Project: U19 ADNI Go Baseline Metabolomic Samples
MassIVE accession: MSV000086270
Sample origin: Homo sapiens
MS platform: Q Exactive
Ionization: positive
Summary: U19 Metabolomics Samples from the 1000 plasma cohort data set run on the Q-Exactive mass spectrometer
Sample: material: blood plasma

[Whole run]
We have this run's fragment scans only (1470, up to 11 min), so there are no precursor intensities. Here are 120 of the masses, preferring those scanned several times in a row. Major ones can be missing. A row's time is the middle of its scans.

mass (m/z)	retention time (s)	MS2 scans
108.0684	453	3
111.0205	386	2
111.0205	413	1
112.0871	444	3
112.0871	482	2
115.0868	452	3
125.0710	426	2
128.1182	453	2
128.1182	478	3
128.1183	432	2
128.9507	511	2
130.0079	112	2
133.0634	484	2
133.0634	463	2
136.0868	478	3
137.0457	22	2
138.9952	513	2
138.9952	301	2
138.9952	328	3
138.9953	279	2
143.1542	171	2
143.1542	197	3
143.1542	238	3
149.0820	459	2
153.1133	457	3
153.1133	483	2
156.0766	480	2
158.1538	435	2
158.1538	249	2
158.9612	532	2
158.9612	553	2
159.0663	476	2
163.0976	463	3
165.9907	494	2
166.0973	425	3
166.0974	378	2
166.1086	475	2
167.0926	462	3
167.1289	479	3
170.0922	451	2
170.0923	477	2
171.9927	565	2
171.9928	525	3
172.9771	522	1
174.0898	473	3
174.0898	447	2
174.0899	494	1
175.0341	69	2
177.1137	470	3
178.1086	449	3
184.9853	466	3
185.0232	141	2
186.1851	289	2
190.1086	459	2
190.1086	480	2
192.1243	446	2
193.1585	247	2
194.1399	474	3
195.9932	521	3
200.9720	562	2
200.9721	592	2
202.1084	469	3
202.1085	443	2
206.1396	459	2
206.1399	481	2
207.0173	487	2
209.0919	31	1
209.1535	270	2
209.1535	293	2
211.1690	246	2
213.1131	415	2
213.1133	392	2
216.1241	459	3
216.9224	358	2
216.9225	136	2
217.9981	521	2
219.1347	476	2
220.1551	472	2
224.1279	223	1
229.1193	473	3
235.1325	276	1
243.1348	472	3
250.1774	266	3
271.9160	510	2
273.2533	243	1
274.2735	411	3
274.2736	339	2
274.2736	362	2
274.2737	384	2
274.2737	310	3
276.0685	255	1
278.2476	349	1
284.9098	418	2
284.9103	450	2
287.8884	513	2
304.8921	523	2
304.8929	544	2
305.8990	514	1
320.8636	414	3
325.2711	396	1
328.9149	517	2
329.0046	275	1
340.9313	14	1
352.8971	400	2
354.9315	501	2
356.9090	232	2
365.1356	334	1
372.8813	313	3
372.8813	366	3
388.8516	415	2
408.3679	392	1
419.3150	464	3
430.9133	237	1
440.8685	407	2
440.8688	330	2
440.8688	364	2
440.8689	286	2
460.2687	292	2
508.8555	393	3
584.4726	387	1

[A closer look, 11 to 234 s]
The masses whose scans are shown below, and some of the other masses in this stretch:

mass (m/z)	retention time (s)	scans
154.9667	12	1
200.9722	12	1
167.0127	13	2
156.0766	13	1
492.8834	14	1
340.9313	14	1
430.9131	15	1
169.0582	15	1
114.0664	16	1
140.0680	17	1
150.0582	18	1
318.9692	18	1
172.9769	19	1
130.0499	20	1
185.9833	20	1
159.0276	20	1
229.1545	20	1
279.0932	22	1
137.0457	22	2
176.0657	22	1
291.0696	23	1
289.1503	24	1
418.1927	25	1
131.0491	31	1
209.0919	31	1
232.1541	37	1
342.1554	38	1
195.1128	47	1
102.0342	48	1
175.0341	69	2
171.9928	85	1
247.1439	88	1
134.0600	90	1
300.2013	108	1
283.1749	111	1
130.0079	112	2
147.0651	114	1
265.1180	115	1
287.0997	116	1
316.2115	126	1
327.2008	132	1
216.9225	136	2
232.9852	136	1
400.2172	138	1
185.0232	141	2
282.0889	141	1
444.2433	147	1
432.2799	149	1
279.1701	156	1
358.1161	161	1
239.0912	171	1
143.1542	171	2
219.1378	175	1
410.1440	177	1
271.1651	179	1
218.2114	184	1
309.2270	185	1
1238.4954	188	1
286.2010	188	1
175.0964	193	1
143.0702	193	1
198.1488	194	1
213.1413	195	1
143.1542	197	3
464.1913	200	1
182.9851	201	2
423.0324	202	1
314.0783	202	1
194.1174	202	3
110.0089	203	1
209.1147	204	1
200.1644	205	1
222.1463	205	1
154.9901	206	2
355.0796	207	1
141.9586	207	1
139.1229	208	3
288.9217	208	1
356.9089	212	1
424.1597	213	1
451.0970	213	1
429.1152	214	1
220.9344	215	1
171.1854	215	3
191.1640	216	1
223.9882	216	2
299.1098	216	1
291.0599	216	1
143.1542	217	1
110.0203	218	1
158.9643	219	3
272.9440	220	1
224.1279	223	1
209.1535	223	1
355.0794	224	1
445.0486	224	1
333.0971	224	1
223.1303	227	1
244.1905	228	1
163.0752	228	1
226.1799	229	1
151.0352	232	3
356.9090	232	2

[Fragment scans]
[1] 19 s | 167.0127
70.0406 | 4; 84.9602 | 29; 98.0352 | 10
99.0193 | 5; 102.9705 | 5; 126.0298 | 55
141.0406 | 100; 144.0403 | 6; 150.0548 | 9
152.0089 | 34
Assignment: Reads as calcium adduct ion (CaC5H7N2O2+). This scan alone may not settle the call. Confidence 0.87.

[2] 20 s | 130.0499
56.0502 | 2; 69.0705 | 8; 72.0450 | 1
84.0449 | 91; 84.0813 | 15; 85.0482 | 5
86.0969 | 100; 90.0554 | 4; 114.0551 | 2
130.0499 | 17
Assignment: Composition C5H8NO3+; not identified further. Much of the strong signal is not assigned to this ion.

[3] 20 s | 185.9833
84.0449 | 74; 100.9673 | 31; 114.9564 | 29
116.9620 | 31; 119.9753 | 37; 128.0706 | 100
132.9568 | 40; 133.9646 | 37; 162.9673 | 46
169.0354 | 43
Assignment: Reads as inorganic or metal-containing ion. Confidence 0.80.

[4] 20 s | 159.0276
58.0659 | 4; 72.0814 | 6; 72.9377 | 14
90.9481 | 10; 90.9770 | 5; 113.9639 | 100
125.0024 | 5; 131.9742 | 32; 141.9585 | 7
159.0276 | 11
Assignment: Reads as inorganic or metal-containing ion. This scan alone may not settle the call. Confidence 0.78.

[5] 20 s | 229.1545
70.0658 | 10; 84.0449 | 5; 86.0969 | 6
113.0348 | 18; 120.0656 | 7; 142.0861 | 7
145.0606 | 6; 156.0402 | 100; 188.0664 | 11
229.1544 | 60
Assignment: Ion formula probably C11H21N2O3+. This scan alone may not settle the call. Much of the strong signal is not assigned to this ion.

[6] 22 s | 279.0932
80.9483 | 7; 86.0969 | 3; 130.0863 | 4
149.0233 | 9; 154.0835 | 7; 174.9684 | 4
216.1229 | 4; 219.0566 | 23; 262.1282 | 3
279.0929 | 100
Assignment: Fragments with one fitting formula: 86.0969 C5H12N+. No confident formula. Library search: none.

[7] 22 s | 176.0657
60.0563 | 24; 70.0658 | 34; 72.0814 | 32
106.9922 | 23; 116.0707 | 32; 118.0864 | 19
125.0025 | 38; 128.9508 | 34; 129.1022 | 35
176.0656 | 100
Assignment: No confident formula. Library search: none.

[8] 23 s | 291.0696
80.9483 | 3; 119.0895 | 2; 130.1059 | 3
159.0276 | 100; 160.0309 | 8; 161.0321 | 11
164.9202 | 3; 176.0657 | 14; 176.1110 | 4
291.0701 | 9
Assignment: [M+Na]+ of C10H12N4O5, probably Inosine, O=c1nc[nH]c2c1ncn2C1OC(CO)C(O)C1O. Confidence 0.80.
Annotated peaks:
159.0276 = C5H4N4NaO+
176.0657 = C5H10N3O4+
291.0701 = C10H12N4NaO5+ precursor
Possible structures for C10H12N4O5 [M+Na]+ (probability):
80% Inosine, O=c1nc[nH]c2c1ncn2C1OC(CO)C(O)C1O
3% Allopurinol riboside, OCC1OC(n2ncc3c(O)ncnc32)C(O)C1O
17% something else

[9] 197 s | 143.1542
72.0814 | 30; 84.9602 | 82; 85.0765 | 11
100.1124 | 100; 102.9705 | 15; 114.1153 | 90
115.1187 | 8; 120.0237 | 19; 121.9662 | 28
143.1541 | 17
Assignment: Likely formula C8H18N2 ([M+H]+, ion C8H19N2+). Confidence 0.74.
Annotated peaks:
72.0814 = C4H10N+ (loss of C4H9N)
85.0765 = C4H9N2+ (loss of C4H10)
100.1124 = C6H14N+ (loss of C2H5N)
143.1541 = C8H19N2+ precursor

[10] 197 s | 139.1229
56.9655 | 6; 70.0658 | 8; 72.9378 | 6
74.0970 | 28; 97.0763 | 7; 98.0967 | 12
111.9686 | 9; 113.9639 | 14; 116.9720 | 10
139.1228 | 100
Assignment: Ion formula probably C8H15N2+. This spectrum alone may not be enough to confirm it. Confidence 0.73.
Annotated peaks:
70.0658 = C4H8N+ (loss of C4H7N)
74.0970 = C4H12N+ (loss of C4H3N)
97.0763 = C5H9N2+ (loss of C3H6)
98.0967 = C6H12N+ (loss of C2H3N)
139.1228 = C8H15N2+ precursor

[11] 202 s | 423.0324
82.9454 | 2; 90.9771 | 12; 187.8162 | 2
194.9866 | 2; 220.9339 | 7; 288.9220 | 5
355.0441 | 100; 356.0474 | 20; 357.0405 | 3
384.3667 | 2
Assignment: Reads as inorganic or metal-containing ion. Confidence 0.80.

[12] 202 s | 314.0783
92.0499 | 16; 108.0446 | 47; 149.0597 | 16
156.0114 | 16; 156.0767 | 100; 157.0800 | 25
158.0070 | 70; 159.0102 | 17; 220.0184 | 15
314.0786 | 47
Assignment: Fragments with one fitting formula: 156.0767 C6H10N3O2+, 108.0446 C6H6NO+, 92.0499 C6H6N+. No confident formula. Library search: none.

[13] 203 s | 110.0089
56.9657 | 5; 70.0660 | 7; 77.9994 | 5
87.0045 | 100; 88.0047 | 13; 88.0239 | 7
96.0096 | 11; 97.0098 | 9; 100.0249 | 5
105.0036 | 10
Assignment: Reads as magnesium adduct ion (MgC3H4NO2+). Confidence 0.94.

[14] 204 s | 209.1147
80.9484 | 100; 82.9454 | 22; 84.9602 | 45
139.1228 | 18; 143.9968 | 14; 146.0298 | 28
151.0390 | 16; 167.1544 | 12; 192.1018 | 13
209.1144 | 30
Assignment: Composition C10H18NaO3+; not identified further. Another ion of the same compound would help confirm this. Much of the strong signal is not assigned to this ion.

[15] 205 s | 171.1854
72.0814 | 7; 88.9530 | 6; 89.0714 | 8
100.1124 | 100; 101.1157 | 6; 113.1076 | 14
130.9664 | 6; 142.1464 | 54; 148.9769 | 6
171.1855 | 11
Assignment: Likely formula C10H22N2 ([M+H]+, ion C10H23N2+). Confidence 0.89.
Annotated peaks:
72.0814 = C4H10N+ (loss of C6H13N)
100.1124 = C6H14N+ (loss of C4H9N)
113.1076 = C6H13N2+ (loss of C4H10)
171.1855 = C10H23N2+ precursor
Possible structures for C10H22N2 [M+H]+ (probability):
17% N,N,N',N'-tetraethylethene-1,2-diamine, CCN(C=CN(CC)CC)CC
83% something else

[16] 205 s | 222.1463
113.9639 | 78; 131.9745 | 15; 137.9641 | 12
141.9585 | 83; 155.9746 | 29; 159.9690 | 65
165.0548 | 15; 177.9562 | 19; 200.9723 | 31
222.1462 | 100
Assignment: Composition C11H21NNaO2+; not identified further. Another ion of the same compound would help confirm this. Much of the strong signal is not assigned to this ion.

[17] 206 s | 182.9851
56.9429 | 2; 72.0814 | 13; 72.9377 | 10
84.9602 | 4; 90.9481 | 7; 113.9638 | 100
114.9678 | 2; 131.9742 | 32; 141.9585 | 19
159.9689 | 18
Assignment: Reads as inorganic or metal-containing ion. Confidence 0.80.

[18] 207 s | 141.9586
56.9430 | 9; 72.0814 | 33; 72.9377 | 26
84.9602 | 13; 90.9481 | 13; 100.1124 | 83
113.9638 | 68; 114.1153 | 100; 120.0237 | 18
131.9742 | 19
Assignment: Reads as inorganic or metal-containing ion. Confidence 0.80.

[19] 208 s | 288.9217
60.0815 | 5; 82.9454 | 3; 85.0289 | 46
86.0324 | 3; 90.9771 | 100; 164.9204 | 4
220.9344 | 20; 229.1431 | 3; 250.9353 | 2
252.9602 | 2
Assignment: Reads as inorganic or metal-containing ion. This scan alone may not settle the call. Confidence 0.78.

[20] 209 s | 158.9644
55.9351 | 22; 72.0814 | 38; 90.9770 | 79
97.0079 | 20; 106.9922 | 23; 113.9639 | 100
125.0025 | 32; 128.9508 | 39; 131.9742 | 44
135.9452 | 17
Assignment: Reads as salt cluster ion. Confidence 0.80.

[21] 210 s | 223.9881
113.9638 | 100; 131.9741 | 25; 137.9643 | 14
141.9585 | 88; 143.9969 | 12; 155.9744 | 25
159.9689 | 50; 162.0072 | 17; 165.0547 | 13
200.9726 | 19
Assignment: Reads as inorganic or metal-containing ion. Confidence 0.80.

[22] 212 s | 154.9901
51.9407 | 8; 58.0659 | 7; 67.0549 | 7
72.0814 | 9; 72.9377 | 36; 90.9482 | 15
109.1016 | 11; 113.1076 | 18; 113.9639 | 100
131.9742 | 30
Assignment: Reads as iron adduct ion (FeC4H7N2O+). Confidence 0.94.

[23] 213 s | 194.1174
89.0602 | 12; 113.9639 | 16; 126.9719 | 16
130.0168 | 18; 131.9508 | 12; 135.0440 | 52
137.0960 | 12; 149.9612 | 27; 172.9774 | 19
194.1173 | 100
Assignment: Composition C11H16NO2+; not identified further. This scan alone may not settle the call.

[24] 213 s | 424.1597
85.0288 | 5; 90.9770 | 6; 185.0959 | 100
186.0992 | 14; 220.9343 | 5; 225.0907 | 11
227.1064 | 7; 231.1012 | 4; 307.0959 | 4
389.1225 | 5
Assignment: Tentatively Naproxen Glucuronide, COc1ccc2cc(C(C)C(=O)OC3OC(C(=O)O)C(O)C(O)C3O)ccc2c1 or a related isomer (C20H22O9, [M+NH4]+). Confidence 0.56.
Annotated peaks:
85.0288 = C4H5O2+
185.0959 = C13H13O+
225.0907 = C15H13O2+
227.1064 = C15H15O2+
231.1012 = C14H15O3+
307.0959 = C19H15O4+
389.1225 = C20H21O8+ (loss of H2O + NH3)

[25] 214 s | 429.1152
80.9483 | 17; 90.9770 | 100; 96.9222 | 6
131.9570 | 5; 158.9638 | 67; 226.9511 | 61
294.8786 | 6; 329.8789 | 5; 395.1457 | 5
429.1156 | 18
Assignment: Appears at about the same time as scan 24, and the two masses fit one molecule, C20H22O9, as [M+NH4]+ there and [M+Na]+ here. The ion is then C20H22NaO9+.

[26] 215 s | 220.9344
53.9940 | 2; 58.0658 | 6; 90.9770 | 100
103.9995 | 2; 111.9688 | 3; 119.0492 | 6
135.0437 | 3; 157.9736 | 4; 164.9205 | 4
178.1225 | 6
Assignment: Reads as inorganic or metal-containing ion. This scan alone may not settle the call. Confidence 0.78.

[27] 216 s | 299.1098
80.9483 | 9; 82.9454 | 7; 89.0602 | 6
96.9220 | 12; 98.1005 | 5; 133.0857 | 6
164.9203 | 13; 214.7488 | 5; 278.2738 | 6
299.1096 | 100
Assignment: Composition C12H20NaO7+; not identified further. Another ion of the same compound would help confirm this.

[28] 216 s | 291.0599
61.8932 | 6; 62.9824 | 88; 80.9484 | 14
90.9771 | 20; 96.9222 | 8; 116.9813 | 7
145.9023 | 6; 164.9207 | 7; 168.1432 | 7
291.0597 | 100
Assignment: Reads as inorganic or metal-containing ion. Confidence 0.65.

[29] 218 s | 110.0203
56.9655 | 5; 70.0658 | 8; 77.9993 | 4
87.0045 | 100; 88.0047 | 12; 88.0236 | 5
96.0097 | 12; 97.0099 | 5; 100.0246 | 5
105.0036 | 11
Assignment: Reads as inorganic or metal-containing ion. Confidence 0.91.

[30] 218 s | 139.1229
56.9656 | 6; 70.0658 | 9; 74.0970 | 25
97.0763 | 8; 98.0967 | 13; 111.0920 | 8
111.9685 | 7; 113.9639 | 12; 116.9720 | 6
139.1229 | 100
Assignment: Ion formula probably C8H15N2+. This spectrum alone may not be enough to confirm it. Confidence 0.83.
Annotated peaks:
70.0658 = C4H8N+ (loss of C4H7N)
74.0970 = C4H12N+ (loss of C4H3N)
97.0763 = C5H9N2+ (loss of C3H6)
98.0967 = C6H12N+ (loss of C2H3N)
111.0920 = C6H11N2+ (loss of C2H4)
139.1229 = C8H15N2+ precursor

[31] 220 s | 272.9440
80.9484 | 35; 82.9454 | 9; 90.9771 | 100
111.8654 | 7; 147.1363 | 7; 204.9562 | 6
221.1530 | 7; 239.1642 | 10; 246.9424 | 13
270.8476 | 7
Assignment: Reads as inorganic or metal-containing ion. Confidence 0.80.

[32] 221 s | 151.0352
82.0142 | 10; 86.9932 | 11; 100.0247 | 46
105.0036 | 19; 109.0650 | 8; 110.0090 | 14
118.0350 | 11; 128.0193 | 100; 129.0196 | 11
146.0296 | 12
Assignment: Reads as magnesium adduct ion (MgC5H7N2O2+). Confidence 0.79.

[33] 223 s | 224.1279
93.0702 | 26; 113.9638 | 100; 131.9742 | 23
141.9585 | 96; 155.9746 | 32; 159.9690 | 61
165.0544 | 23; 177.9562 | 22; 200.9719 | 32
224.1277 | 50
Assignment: Ion formula probably C12H18NO3+. This spectrum alone may not be enough to confirm it. Much of the strong signal is not assigned to this ion.

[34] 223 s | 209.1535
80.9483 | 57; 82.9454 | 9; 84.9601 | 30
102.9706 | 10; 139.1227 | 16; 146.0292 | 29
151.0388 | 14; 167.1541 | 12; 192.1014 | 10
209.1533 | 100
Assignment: Composition C13H21O2+; not identified further. This scan alone may not settle the call. Much of the strong signal is not assigned to this ion.

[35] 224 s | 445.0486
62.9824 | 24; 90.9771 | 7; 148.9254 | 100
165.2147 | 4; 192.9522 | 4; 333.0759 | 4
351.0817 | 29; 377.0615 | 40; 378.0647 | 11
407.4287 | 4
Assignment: Reads as inorganic or metal-containing ion. Confidence 0.80.

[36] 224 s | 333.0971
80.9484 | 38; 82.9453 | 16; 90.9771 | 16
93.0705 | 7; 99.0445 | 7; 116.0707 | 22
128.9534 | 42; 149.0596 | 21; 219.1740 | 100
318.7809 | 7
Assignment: Ion formula probably C12H22NaO7S+. Another ion of the same compound would help confirm this. Much of the strong signal is not assigned to this ion.

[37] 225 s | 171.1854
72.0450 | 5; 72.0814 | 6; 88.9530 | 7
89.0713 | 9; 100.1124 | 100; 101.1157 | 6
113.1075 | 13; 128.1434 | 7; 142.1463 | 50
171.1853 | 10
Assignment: Likely formula C10H22N2 ([M+H]+, ion C10H23N2+). Confidence 0.89.
Annotated peaks:
72.0814 = C4H10N+ (loss of C6H13N)
100.1124 = C6H14N+ (loss of C4H9N)
113.1075 = C6H13N2+ (loss of C4H10)
128.1434 = C8H18N+ (loss of C2H5N)
171.1853 = C10H23N2+ precursor
Possible structures for C10H22N2 [M+H]+ (probability):
17% N,N,N',N'-tetraethylethene-1,2-diamine, CCN(C=CN(CC)CC)CC
83% something else

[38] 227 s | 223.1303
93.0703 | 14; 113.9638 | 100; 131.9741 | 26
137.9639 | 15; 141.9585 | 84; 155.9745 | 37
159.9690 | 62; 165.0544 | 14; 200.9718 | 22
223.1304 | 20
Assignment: Composition C11H20NaO3+; not identified further. Another ion of the same compound would help confirm this. Much of the strong signal is not assigned to this ion.

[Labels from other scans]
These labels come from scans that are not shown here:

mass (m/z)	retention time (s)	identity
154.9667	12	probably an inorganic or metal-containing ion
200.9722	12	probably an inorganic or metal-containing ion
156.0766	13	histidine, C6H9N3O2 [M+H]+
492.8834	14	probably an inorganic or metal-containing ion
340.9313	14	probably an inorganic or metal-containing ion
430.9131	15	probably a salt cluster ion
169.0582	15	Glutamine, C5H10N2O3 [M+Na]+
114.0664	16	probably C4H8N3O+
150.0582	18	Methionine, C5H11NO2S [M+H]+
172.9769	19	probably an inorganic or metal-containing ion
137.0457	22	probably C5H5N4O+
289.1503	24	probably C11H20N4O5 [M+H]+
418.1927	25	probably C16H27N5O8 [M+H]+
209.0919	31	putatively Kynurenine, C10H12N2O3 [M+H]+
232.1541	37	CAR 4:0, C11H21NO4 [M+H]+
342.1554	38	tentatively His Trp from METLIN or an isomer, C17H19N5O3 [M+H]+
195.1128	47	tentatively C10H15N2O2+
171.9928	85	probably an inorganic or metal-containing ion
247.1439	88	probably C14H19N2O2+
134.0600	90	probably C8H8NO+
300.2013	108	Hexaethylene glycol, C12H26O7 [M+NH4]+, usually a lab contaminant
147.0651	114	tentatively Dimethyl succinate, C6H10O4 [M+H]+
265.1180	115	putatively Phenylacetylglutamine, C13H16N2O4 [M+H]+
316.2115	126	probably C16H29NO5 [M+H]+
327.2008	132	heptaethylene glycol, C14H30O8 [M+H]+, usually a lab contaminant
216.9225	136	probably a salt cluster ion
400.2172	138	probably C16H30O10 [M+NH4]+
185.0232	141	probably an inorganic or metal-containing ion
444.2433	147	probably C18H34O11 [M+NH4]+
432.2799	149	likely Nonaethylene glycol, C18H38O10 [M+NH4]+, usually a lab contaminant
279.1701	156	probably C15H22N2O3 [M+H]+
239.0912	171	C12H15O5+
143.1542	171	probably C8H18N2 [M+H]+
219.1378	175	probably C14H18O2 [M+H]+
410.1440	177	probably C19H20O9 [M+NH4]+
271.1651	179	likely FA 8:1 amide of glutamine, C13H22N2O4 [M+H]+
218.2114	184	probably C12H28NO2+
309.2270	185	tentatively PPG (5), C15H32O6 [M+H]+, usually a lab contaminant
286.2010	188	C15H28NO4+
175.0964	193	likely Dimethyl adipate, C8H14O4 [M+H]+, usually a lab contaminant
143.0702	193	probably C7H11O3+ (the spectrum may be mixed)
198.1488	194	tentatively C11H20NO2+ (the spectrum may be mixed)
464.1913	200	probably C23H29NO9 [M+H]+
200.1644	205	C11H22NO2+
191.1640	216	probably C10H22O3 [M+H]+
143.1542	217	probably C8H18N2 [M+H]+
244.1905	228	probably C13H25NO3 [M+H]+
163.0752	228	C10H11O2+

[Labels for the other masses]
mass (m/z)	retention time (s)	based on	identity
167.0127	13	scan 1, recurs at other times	probably a calcium adduct ion (perhaps background, or a peak's tail)
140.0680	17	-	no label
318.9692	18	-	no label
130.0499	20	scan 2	probably C5H8NO3+ (the spectrum may be mixed)
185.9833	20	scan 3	probably an inorganic or metal-containing ion
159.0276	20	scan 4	probably an inorganic or metal-containing ion
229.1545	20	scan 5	tentatively C11H21N2O3+ (the spectrum may be mixed)
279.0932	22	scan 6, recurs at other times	no label (perhaps background, or a peak's tail)
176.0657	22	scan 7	no label
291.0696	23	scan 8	likely Inosine, C10H12N4O5 [M+Na]+
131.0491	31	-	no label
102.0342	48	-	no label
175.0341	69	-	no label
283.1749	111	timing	probably [M+H]+ of the molecule that gives 300.2013 (Hexaethylene glycol), usually a lab contaminant
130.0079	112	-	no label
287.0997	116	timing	probably [M+Na]+ of the molecule that gives 265.1180 (putatively Phenylacetylglutamine)
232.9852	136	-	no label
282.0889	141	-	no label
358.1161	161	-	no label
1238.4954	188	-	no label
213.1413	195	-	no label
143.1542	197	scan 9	probably C8H18N2 [M+H]+
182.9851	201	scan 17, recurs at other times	probably an inorganic or metal-containing ion (perhaps background, or a peak's tail)
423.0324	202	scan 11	probably an inorganic or metal-containing ion
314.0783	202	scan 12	no label
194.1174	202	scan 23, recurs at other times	probably C11H16NO2+ (perhaps background, or a peak's tail)
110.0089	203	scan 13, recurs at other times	probably a magnesium adduct ion (perhaps background, or a peak's tail)
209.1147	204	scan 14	probably C10H18NaO3+ (the spectrum may be mixed)
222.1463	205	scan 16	probably C11H21NNaO2+ (the spectrum may be mixed)
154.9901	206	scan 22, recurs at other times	probably an iron adduct ion (perhaps background, or a peak's tail)
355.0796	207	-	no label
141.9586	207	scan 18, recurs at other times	probably an inorganic or metal-containing ion (perhaps background, or a peak's tail)
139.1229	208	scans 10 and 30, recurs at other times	tentatively C8H15N2+ (perhaps background, or a peak's tail)
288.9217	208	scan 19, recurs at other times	probably an inorganic or metal-containing ion (perhaps background, or a peak's tail)
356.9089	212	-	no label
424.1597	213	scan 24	tentatively Naproxen Glucuronide or an isomer, C20H22O9 [M+NH4]+
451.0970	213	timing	probably [M+2Na-H]+ of the molecule that gives 424.1597 (tentatively Naproxen Glucuronide or an isomer)
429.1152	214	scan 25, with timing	probably [M+Na]+ of the molecule that gives 424.1597 (tentatively Naproxen Glucuronide or an isomer)
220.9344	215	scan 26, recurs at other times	probably an inorganic or metal-containing ion (perhaps background, or a peak's tail)
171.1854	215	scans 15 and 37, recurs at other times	probably C10H22N2 [M+H]+ (perhaps background, or a peak's tail)
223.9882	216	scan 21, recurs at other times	probably an inorganic or metal-containing ion (perhaps background, or a peak's tail)
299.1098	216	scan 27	probably C12H20NaO7+
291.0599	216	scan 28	probably an inorganic or metal-containing ion
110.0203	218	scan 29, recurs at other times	probably an inorganic or metal-containing ion (perhaps background, or a peak's tail)
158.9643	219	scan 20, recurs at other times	probably a salt cluster ion (perhaps background, or a peak's tail)
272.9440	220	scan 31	probably an inorganic or metal-containing ion
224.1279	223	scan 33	tentatively C12H18NO3+ (the spectrum may be mixed)
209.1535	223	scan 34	probably C13H21O2+ (the spectrum may be mixed)
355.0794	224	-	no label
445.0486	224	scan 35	probably an inorganic or metal-containing ion
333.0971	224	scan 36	tentatively C12H22NaO7S+ (the spectrum may be mixed)
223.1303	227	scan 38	probably C11H20NaO3+ (the spectrum may be mixed)
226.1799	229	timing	probably [M+H-H2O]+ of the molecule that gives 244.1905 (C13H25NO3)
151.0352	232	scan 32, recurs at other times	probably a magnesium adduct ion (perhaps background, or a peak's tail)
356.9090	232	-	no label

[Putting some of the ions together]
- At 108 s, 2 masses probably come from one molecule, Hexaethylene glycol (C12H26O7), usually a lab contaminant: 300.2013 [M+NH4]+ and 283.1749 [M+H]+.
- At 115 s, 2 masses probably come from one molecule, putatively Phenylacetylglutamine (C13H16N2O4): 265.1180 [M+H]+ and 287.0997 [M+Na]+.
- At 213 s, 3 masses probably come from one molecule, tentatively Naproxen Glucuronide or an isomer (C20H22O9): 424.1597 [M+NH4]+, 429.1152 [M+Na]+ and 451.0970 [M+2Na-H]+.
- At 228 s, 2 masses probably come from one molecule, C13H25NO3: 244.1905 [M+H]+ and 226.1799 [M+H-H2O]+.